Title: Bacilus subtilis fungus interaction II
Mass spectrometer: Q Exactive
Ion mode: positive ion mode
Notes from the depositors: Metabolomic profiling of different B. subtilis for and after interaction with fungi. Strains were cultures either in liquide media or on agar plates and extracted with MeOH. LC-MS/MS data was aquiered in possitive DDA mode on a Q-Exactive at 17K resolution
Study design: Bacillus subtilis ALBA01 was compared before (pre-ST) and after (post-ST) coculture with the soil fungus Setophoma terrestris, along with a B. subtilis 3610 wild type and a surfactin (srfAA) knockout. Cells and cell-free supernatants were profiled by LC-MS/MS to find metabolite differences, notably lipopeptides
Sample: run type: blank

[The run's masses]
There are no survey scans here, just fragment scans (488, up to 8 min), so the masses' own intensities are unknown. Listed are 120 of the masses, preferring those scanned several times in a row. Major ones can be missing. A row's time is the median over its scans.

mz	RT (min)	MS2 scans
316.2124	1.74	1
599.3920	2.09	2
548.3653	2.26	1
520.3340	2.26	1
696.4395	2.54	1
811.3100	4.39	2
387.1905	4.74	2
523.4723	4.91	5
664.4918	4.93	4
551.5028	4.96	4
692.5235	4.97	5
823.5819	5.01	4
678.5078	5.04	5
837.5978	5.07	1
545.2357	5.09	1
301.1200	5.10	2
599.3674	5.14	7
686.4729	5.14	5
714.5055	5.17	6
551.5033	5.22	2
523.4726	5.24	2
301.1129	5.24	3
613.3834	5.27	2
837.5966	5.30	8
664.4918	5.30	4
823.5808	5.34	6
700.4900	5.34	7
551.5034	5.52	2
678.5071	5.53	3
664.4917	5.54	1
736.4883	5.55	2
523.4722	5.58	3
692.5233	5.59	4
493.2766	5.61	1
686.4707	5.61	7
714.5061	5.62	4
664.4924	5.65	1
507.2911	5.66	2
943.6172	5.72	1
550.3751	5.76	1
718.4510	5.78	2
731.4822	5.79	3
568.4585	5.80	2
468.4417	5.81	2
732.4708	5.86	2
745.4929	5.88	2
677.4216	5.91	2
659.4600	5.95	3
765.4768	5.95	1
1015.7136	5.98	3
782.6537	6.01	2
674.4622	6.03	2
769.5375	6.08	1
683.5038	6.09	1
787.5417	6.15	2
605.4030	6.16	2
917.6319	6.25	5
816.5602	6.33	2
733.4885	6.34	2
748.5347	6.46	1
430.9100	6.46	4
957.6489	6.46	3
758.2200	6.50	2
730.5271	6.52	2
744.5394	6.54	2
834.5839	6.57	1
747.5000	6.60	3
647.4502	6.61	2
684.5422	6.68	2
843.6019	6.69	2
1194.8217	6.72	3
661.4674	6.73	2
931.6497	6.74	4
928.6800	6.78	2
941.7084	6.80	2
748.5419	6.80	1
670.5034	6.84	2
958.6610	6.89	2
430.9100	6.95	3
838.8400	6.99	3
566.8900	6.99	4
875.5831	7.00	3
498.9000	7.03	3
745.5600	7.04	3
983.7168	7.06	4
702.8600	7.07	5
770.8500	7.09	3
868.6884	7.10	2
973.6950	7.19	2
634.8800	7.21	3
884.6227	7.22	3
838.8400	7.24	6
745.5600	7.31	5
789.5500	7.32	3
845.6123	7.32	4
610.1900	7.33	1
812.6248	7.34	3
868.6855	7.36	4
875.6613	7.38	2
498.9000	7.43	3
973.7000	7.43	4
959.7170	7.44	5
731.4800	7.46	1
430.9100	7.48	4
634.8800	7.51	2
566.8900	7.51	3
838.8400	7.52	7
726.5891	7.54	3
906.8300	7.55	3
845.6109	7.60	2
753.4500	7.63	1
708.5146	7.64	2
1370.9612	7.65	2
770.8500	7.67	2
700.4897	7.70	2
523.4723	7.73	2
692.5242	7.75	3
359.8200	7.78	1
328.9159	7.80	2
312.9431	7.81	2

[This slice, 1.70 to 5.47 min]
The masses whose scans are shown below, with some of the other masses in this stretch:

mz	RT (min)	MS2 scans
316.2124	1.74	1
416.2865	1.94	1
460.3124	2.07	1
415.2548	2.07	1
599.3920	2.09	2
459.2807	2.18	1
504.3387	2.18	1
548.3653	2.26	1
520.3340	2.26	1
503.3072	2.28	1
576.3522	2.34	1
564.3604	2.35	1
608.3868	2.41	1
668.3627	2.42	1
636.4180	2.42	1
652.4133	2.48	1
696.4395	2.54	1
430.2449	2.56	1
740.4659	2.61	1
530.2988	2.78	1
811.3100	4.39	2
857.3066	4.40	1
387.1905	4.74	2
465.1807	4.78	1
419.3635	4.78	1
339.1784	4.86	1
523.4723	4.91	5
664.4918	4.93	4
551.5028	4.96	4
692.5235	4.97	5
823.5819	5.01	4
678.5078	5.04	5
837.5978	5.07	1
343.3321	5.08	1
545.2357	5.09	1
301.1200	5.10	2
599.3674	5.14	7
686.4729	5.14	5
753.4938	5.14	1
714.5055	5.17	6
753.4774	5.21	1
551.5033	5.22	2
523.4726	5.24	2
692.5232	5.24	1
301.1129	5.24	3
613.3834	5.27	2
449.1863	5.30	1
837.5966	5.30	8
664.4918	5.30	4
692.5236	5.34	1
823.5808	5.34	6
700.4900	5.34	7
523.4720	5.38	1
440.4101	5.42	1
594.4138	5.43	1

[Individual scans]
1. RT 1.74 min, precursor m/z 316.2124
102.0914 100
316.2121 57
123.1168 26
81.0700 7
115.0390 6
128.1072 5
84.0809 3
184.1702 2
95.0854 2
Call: Likely formula C16H29NO5 ([M+H]+, ion C16H30NO5+). Confidence 0.91. Likely class: Fatty Acyls.
Possible structures for C16H29NO5 [M+H]+ (probability): COC(=O)CCC(=O)OCCN1C(C)(C)CC(O)CC1(C)C 11% | CC1(C)CC(OC(=O)CCCC(=O)O)CC(C)(C)N1CCO (in silico) 3% | COC(=O)CCC(=O)OC1CC(C)(C)N(CCO)C(C)(C)C1 (in silico) 3% | something else 83%
Assigned peaks: 81.0700: C6H9+ | 102.0914: C5H12NO+ | 115.0390: C5H7O3+ | 123.1168: C9H15+ | 128.1072: C7H14NO+ | 316.2121: C16H30NO5+ (precursor)

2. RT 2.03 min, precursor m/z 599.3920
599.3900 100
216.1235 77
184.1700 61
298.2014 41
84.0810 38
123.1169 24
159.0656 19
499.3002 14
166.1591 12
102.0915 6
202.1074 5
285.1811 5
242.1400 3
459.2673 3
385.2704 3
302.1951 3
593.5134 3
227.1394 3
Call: Best ion formula, uncertain: C31H55N2O9+. Confidence 0.67.
Assigned peaks: 84.0810: C5H10N+ | 102.0915: C5H12NO+ | 123.1169: C9H15+ | 159.0656: C7H11O4+ | 166.1591: C11H20N+ | 184.1700: C11H22NO+ | 202.1074: C9H16NO4+ | 216.1235: C10H18NO4+ | 242.1400: C12H20NO4+ | 285.1811: C14H25N2O4+ | 298.2014: C16H28NO4+ | 302.1951: C15H28NO5+ | 385.2704: C20H37N2O5+ | 499.3002: C25H43N2O8+ | 599.3900: C31H55N2O9+ (precursor)

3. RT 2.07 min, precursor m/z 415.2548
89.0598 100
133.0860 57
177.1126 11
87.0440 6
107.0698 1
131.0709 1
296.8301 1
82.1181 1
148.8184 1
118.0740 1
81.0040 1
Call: Nonaethylene glycol, OCCOCCOCCOCCOCCOCCOCCOCCOCCO; C18H38O10, [M+H]+. No standard was run. Confidence 0.92. Likely class: Organooxygen compounds.
Possible structures for C18H38O10 [M+H]+ (probability): Nonaethylene glycol, OCCOCCOCCOCCOCCOCCOCCOCCOCCO 92% | something else 8%
Assigned peaks: 87.0440: C4H7O2+ | 89.0598: C4H9O2+ (piece *CCOCCO) | 133.0860: C6H13O3+ (piece *CCOCCOCCO) | 177.1126: C8H17O4+ (piece *CCOCCOCCOCCO)

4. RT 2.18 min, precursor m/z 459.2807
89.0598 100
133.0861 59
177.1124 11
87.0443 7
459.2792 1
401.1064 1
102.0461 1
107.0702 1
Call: decaethylene glycol, OCCOCCOCCOCCOCCOCCOCCOCCOCCOCCO; C20H42O11, [M+H]+. No standard was run. Confidence 0.92. Likely class: Organooxygen compounds.
Possible structures for C20H42O11 [M+H]+ (probability): decaethylene glycol, OCCOCCOCCOCCOCCOCCOCCOCCOCCOCCO 92% | something else 8%
Assigned peaks: 87.0443: C4H7O2+ | 89.0598: C4H9O2+ (piece *CCOCCO) | 133.0861: C6H13O3+ (piece *CCOCCOCCO) | 177.1124: C8H17O4+ (piece *CCOCCOCCOCCO) | 459.2792: C20H43O11+ (precursor)

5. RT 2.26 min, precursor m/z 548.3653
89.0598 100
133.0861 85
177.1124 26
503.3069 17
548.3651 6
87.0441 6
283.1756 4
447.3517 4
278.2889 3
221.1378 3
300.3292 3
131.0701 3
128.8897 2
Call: Likely formula C24H50O12 ([M+NH4]+, ion C24H54NO12+). Confidence 0.94. Likely class: Organooxygen compounds.
Possible structures for C24H50O12 [M+NH4]+ (probability): CCOCCOCCOCCOCCOCCOCCOCCOCCOCCOCCOCCO (in silico) 13% | something else 87%
Assigned peaks: 87.0441: C4H7O2+ | 89.0598: C4H9O2+ | 133.0861: C6H13O3+ | 177.1124: C8H17O4+ | 503.3069: C22H47O12+ loss of C2H7N | 548.3651: C24H54NO12+ (precursor)

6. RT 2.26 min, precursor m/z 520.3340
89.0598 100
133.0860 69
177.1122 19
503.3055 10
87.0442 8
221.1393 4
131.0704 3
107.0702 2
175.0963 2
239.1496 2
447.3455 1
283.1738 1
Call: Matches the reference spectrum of undecaethylene glycol. Formula C22H46O12, ion [M+NH4]+, structure OCCOCCOCCOCCOCCOCCOCCOCCOCCOCCOCCO. Regioisomers cannot be ruled out by MS2.
Assigned peaks: 87.0442: C4H7O2+ | 89.0598: C4H9O2+ (piece *CCOCCO) | 131.0704: C6H11O3+ | 133.0860: C6H13O3+ (piece *CCOCCOCCO) | 175.0963: C8H15O4+ | 177.1122: C8H17O4+ (piece *CCOCCOCCOCCO) | 221.1393: C10H21O5+ (piece *CCOCCOCCOCCOCCO) | 503.3055: C22H47O12+ loss of NH3

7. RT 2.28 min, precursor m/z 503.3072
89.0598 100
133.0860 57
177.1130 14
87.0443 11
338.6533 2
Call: Comes out with scan 6, and together they fit one molecule, C22H46O12, as [M+NH4]+ there and [M+H]+ here. undecaethylene glycol, OCCOCCOCCOCCOCCOCCOCCOCCOCCOCCOCCO; C22H46O12, [M+H]+. No standard was run. Confidence 0.95. Likely class: Organooxygen compounds.
Possible structures for C22H46O12 [M+H]+ (probability): undecaethylene glycol, OCCOCCOCCOCCOCCOCCOCCOCCOCCOCCOCCO 95% | something else 5%
Assigned peaks: 87.0443: C4H7O2+ | 89.0598: C4H9O2+ (piece *CCOCCO) | 133.0860: C6H13O3+ (piece *CCOCCOCCO) | 177.1130: C8H17O4+ (piece *CCOCCOCCOCCO)

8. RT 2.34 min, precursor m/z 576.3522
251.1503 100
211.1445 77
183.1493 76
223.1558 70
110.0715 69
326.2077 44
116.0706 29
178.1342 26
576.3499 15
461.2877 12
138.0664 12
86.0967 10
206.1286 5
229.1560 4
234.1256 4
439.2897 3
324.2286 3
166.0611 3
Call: Likely formula C28H45N7O6 ([M+H]+, ion C28H46N7O6+). Confidence 0.99. Likely class: Polypeptides.
Assigned peaks: 86.0967: C5H12N+ | 110.0715: C5H8N3+ | 116.0706: C5H10NO2+ | 138.0664: C6H8N3O+ | 178.1342: C10H16N3+ | 183.1493: C10H19N2O+ | 206.1286: C11H16N3O+ | 211.1445: C11H19N2O2+ | 223.1558: C11H19N4O+ | 229.1560: C11H21N2O3+ | 461.2877: C23H37N6O4+ | 576.3499: C28H46N7O6+ (precursor)

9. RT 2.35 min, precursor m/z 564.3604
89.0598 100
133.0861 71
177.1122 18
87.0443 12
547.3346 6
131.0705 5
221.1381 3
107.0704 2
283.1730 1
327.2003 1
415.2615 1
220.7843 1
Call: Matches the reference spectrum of dodecaethylene glycol. Formula C24H50O13, ion [M+NH4]+, structure OCCOCCOCCOCCOCCOCCOCCOCCOCCOCCOCCOCCO.
Assigned peaks: 87.0443: C4H7O2+ | 89.0598: C4H9O2+ (piece *CCOCCO) | 131.0705: C6H11O3+ | 133.0861: C6H13O3+ (piece *CCOCCOCCO) | 177.1122: C8H17O4+ (piece *CCOCCOCCOCCO) | 221.1381: C10H21O5+ (piece *CCOCCOCCOCCOCCO) | 547.3346: C24H51O13+ loss of NH3

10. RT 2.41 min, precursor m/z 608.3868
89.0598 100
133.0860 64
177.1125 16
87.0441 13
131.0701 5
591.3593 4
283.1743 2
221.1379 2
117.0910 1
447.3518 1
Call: C26H54O14, [M+NH4]+: HO-PEG13-OH or an isomer (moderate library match). OCCOCCOCCOCCOCCOCCOCCOCCOCCOCCOCCOCCOCCO.
Assigned peaks: 87.0441: C4H7O2+ | 89.0598: C4H9O2+ | 117.0910: C6H13O2+ | 133.0860: C6H13O3+ | 177.1125: C8H17O4+ | 221.1379: C10H21O5+

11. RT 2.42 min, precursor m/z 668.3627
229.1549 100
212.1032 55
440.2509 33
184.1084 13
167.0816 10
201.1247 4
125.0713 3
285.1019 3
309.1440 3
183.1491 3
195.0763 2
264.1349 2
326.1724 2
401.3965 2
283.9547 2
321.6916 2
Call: Likely formula C30H49N7O10 ([M+H]+, ion C30H50N7O10+). Confidence 0.97. Likely class: Peptidomimetics.
Assigned peaks: 167.0816: C8H11N2O2+ | 184.1084: C8H14N3O2+ | 201.1247: C9H17N2O3+ | 212.1032: C9H14N3O3+ | 229.1549: C11H21N2O3+

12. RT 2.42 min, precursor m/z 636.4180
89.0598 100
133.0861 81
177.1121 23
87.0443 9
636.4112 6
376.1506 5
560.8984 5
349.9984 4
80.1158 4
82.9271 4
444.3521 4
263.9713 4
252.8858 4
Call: Likely formula C28H58O14 ([M+NH4]+, ion C28H62NO14+). Confidence 0.92. Likely class: Organooxygen compounds.
Possible structures for C28H58O14 [M+NH4]+ (probability): CCOCCOCCOCCOCCOCCOCCOCCOCCOCCOCCOCCOCCOCCO 19% | OCCOCCOCCOCCOCCOCCOCCCCOCCOCCOCCOCCOCCOCCO (in silico) 13% | something else 68%
Assigned peaks: 87.0443: C4H7O2+ | 89.0598: C4H9O2+ | 133.0861: C6H13O3+ | 177.1121: C8H17O4+ | 636.4112: C28H62NO14+ (precursor)

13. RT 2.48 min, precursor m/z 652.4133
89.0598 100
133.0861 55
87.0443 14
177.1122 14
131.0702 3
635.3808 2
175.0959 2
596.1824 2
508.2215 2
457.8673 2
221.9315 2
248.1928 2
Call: [M+NH4]+ of C28H58O15. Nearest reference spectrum HO-PEG14-OH, OCCOCCOCCOCCOCCOCCOCCOCCOCCOCCOCCOCCOCCOCCO; the fit is partial, so an isomer is as likely.
Assigned peaks: 87.0443: C4H7O2+ | 89.0598: C4H9O2+ | 131.0702: C6H11O3+ | 133.0861: C6H13O3+ | 175.0959: C8H15O4+ | 177.1122: C8H17O4+

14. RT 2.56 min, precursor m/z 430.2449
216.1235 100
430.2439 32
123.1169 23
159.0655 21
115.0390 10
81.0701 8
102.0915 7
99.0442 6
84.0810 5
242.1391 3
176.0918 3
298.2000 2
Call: Likely COC(=O)CCC(=O)OCCN1C(C)(C)CC(OC(=O)CCC(=O)OC)CC1(C)C (C21H35NO8, [M+H]+). Confidence 0.78. Likely class: Carboxylic acids and derivatives.
Possible structures for C21H35NO8 [M+H]+ (probability): COC(=O)CCC(=O)OCCN1C(C)(C)CC(OC(=O)CCC(=O)OC)CC1(C)C 78% | something else 22%
Assigned peaks: 81.0701: C6H9+ | 84.0810: C5H10N+ tetrahydropyridinium (piperidine type) | 99.0442: C5H7O2+ | 102.0915: C5H12NO+ | 115.0390: C5H7O3+ (piece *C(=O)CCC(=O)OC) | 123.1169: C9H15+ | 159.0655: C7H11O4+ (piece *CCOC(=O)CCC(=O)OC) | 216.1235: C10H18NO4+ | 430.2439: C21H36NO8+ (precursor)

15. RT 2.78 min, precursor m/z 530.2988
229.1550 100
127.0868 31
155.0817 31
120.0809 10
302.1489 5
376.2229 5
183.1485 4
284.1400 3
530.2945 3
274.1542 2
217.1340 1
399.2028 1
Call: Likely formula C27H39N5O6 ([M+H]+, ion C27H40N5O6+). Confidence 0.98.
Possible structures for C27H39N5O6 [M+H]+ (probability): CCC(C)C(NC(=O)C1CCCN1C(=O)C(Cc1ccccc1)NC(=O)C1CCCN1C(=O)CN)C(=O)O 49% | CC(C)CC(NC(=O)C1CCCN1C(=O)C(Cc1ccccc1)NC(=O)C1CCCN1C(=O)CN)C(=O)O 21% | something else 30%
Assigned peaks: 120.0809: C8H10N+ | 127.0868: C6H11N2O+ | 155.0817: C7H11N2O2+ | 183.1485: C10H19N2O+ | 229.1550: C11H21N2O3+ | 302.1489: C16H20N3O3+ | 376.2229: C20H30N3O4+ | 530.2945: C27H40N5O6+ (precursor)

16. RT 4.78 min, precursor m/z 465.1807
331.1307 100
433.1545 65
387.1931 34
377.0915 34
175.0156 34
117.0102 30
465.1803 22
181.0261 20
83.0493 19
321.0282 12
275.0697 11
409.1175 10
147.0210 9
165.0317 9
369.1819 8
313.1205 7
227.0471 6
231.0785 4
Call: Mass differences fit CH4O to 433.1545, C4H8 to 409.1175. Ranked ion formulas (unconfirmed): C20H35O8P2+ 0.53. Top candidate: [M+H]+ of C20H34O8P2. If C20H35O8P2+: assigned product ions: 433.1545 C19H31O7P2+, 409.1175 C16H27O8P2+, 377.0915 C15H23O7P2+, 369.1819 C19H30O5P+, 321.0282 C11H15O7P2+, 313.1205 C15H22O5P+, 227.0471 C10H12O4P+, 181.0261 C5H10O5P+, 175.0156 C6H8O4P+, 165.0317 C5H10O4P+, 147.0210 C5H8O3P+, 83.0493 C5H7O+.

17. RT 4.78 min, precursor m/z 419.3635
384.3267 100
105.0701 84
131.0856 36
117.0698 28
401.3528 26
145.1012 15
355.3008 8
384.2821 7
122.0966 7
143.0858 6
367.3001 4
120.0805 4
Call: Likely formula C26H46N2O2 ([M+H]+, ion C26H47N2O2+). Confidence 0.85.
Assigned peaks: 105.0701: C8H9+ | 117.0698: C9H9+ | 122.0966: C8H12N+ | 131.0856: C10H11+ | 143.0858: C11H11+ | 145.1012: C11H13+ | 355.3008: C25H39O+ | 384.3267: C26H42NO+ loss of H2O + NH3 | 401.3528: C26H45N2O+ loss of H2O

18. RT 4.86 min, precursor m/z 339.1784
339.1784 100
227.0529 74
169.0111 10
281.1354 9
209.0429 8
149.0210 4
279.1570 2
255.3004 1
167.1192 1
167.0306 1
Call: Likely formula C16H28O6 ([M+Na]+, ion C16H28NaO6+). Confidence 0.93.
Assigned peaks: 149.0210: C6H6NaO3+ | 169.0111: C5H6NaO5+ | 209.0429: C8H10NaO5+ | 227.0529: C8H12NaO6+ | 281.1354: C13H22NaO5+ loss of C3H6O | 339.1784: C16H28NaO6+ (precursor)

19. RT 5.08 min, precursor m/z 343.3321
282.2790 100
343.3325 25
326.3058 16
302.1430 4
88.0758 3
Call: Likely formula C20H42N2O2 ([M+H]+, ion C20H43N2O2+). Confidence 0.99.
Possible structures for C20H42N2O2 [M+H]+ (probability): N-[2-(2-hydroxyethylamino)ethyl]hexadecanamide, CCCCCCCCCCCCCCCC(=O)NCCNCCO 16% | CCCCCCCCCCCCCCCC(=O)N(CCN)CCO (in silico) 6% | something else 78%
Assigned peaks: 282.2790: C18H36NO+ loss of C2H7NO | 326.3058: C20H40NO2+ loss of NH3 | 343.3325: C20H43N2O2+ (precursor)

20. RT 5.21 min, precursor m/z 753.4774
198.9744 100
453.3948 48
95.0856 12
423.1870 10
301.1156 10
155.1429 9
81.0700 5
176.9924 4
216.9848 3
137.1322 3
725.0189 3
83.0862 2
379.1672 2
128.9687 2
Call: Low-mass fragments fit 95.0856 C7H11+, 81.0700 C6H9+.

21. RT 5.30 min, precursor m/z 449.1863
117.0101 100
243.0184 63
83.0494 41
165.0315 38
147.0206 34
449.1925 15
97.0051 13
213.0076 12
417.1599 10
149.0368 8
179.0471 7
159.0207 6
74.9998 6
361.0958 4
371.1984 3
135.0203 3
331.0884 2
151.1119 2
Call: Best ion formula, uncertain: C20H35O7P2+. Confidence 0.58.
Assigned peaks: 83.0494: C5H7O+ | 97.0051: CH6O3P+ | 147.0206: C5H8O3P+ | 149.0368: C5H10O3P+ | 159.0207: C6H8O3P+ | 165.0315: C5H10O4P+ | 179.0471: C6H12O4P+ | 213.0076: C5H11O5P2+ | 243.0184: C6H13O6P2+ | 417.1599: C19H31O6P2+ loss of CH4O

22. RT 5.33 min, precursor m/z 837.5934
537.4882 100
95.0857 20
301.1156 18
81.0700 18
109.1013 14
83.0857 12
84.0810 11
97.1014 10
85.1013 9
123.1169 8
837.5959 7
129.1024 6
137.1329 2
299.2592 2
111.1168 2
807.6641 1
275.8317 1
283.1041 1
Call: Likely formula C43H85N2O11P ([M+H]+, ion C43H86N2O11P+). Confidence 0.82. Likely class: Glycerophospholipids.
Possible structures for C43H85N2O11P [M+H]+ (probability): CCCCCCCCCCCCCCCC(=O)OC(COC(=O)CCCCCCCCCCCCCC)COP(=O)(O)OCC(O)COC(=O)C(N)CCCCN 17% | CCCCCCCCCCCCCCCC(=O)OCC(COP(=O)(O)OCC(O)COC(=O)C(N)CCCCN)OC(=O)CCCCCCCCCCCCCC (in silico) 6% | something else 77%
Assigned peaks: 81.0700: C6H9+ | 83.0857: C6H11+ | 84.0810: C5H10N+ | 85.1013: C6H13+ | 95.0857: C7H11+ | 97.1014: C7H13+ | 109.1013: C8H13+ | 123.1169: C9H15+ | 129.1024: C6H13N2O+ | 537.4882: C34H65O4+ | 837.5959: C43H86N2O11P+ (precursor)

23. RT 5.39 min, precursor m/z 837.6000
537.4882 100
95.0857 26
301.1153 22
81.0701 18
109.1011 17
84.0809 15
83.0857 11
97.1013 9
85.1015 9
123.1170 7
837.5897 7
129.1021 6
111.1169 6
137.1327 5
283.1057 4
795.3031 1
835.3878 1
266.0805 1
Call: Likely formula C43H85N2O11P ([M+H]+, ion C43H86N2O11P+). Confidence 0.82. Likely class: Glycerophospholipids.
Possible structures for C43H85N2O11P [M+H]+ (probability): CCCCCCCCCCCCCCCC(=O)OC(COC(=O)CCCCCCCCCCCCCC)COP(=O)(O)OCC(O)COC(=O)C(N)CCCCN 17% | CCCCCCCCCCCCCCCC(=O)OCC(COP(=O)(O)OCC(O)COC(=O)C(N)CCCCN)OC(=O)CCCCCCCCCCCCCC (in silico) 6% | something else 77%
Assigned peaks: 81.0701: C6H9+ | 83.0857: C6H11+ | 84.0809: C5H10N+ | 85.1015: C6H13+ | 95.0857: C7H11+ | 97.1013: C7H13+ | 109.1011: C8H13+ | 111.1169: C8H15+ | 123.1170: C9H15+ | 129.1021: C6H13N2O+ | 137.1327: C10H17+ | 283.1057: C9H20N2O6P+ | 537.4882: C34H65O4+ | 837.5897: C43H86N2O11P+ (precursor)

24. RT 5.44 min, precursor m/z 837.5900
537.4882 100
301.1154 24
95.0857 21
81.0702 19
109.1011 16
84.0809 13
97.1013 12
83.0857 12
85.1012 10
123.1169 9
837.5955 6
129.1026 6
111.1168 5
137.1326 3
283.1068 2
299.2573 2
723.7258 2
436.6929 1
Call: Low-mass fragments fit 129.1026 C6H13N2O+, 123.1169 C9H15+, 109.1011 C8H13+, 97.1013 C7H13+, 95.0857 C7H11+, 85.1012 C6H13+, 84.0809 C5H10N+, 83.0857 C6H11+, 81.0702 C6H9+.

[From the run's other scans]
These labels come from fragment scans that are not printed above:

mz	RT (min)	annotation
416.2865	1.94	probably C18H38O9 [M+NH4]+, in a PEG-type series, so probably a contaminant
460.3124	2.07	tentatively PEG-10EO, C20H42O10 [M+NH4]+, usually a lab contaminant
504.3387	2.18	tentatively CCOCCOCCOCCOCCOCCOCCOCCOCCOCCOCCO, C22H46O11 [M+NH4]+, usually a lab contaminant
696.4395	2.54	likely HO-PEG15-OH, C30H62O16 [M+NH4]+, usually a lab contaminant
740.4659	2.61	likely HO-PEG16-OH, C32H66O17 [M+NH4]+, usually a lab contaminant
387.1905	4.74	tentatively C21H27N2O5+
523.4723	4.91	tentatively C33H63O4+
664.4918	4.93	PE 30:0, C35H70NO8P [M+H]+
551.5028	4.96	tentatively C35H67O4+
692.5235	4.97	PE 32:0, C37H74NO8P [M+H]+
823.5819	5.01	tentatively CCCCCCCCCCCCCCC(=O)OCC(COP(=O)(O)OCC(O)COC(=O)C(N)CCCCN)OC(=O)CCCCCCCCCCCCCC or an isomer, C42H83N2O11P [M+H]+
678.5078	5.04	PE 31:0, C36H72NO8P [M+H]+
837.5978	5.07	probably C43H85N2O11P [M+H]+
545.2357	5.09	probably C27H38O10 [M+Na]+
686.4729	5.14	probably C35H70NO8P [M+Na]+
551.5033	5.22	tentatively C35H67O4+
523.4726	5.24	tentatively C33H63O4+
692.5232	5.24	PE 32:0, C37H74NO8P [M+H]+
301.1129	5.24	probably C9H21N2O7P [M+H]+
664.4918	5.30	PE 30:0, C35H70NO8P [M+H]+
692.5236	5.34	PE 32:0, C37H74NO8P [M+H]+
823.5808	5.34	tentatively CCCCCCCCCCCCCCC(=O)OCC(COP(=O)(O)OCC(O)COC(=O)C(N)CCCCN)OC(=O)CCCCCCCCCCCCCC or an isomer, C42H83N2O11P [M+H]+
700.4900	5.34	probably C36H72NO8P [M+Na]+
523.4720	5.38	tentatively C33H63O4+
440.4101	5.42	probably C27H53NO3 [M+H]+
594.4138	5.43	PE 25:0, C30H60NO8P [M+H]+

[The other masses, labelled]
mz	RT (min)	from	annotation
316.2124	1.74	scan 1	probably C16H29NO5 [M+H]+
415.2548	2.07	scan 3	Nonaethylene glycol, C18H38O10 [M+H]+, usually a lab contaminant
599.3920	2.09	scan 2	tentatively C31H55N2O9+
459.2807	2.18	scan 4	decaethylene glycol, C20H42O11 [M+H]+, usually a lab contaminant
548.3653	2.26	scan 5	probably C24H50O12 [M+NH4]+, in a PEG-type series, so probably a contaminant
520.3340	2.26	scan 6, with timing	probably [M+NH4]+ of the molecule that gives 503.3072 (undecaethylene glycol), usually a lab contaminant
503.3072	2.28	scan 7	undecaethylene glycol, C22H46O12 [M+H]+, usually a lab contaminant
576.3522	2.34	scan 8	probably C28H45N7O6 [M+H]+
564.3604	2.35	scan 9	putatively dodecaethylene glycol, C24H50O13 [M+NH4]+, usually a lab contaminant
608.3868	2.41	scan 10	tentatively HO-PEG13-OH or an isomer, C26H54O14 [M+NH4]+, usually a lab contaminant
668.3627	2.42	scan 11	probably C30H49N7O10 [M+H]+
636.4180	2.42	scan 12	probably C28H58O14 [M+NH4]+, in a PEG-type series, so probably a contaminant
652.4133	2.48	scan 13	tentatively HO-PEG14-OH or an isomer, C28H58O15 [M+NH4]+, usually a lab contaminant
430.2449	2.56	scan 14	likely COC(=O)CCC(=O)OCCN1C(C)(C)CC(OC(=O)CCC(=O)OC)CC1(C)C, C21H35NO8 [M+H]+, usually a lab contaminant
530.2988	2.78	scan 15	probably C27H39N5O6 [M+H]+
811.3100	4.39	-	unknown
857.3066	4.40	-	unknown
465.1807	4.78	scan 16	unknown
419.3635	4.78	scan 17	probably C26H46N2O2 [M+H]+
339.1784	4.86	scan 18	probably C16H28O6 [M+Na]+
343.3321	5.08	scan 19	probably C20H42N2O2 [M+H]+
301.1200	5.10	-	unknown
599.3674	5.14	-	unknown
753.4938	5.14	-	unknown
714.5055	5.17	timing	probably [M+Na]+ of the molecule that gives 692.5232 (PE 32:0)
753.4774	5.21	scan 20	unknown
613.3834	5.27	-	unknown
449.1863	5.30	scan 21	tentatively C20H35O7P2+
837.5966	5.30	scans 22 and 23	probably C43H85N2O11P [M+H]+

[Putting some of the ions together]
- At 2.28 min, 2 masses probably come from one molecule, undecaethylene glycol (C22H46O12), usually a lab contaminant: 503.3072 [M+H]+ and 520.3340 [M+NH4]+.
- At 5.24 min, 2 masses probably come from one molecule, PE 32:0 (C37H74NO8P): 692.5232 [M+H]+ and 714.5055 [M+Na]+.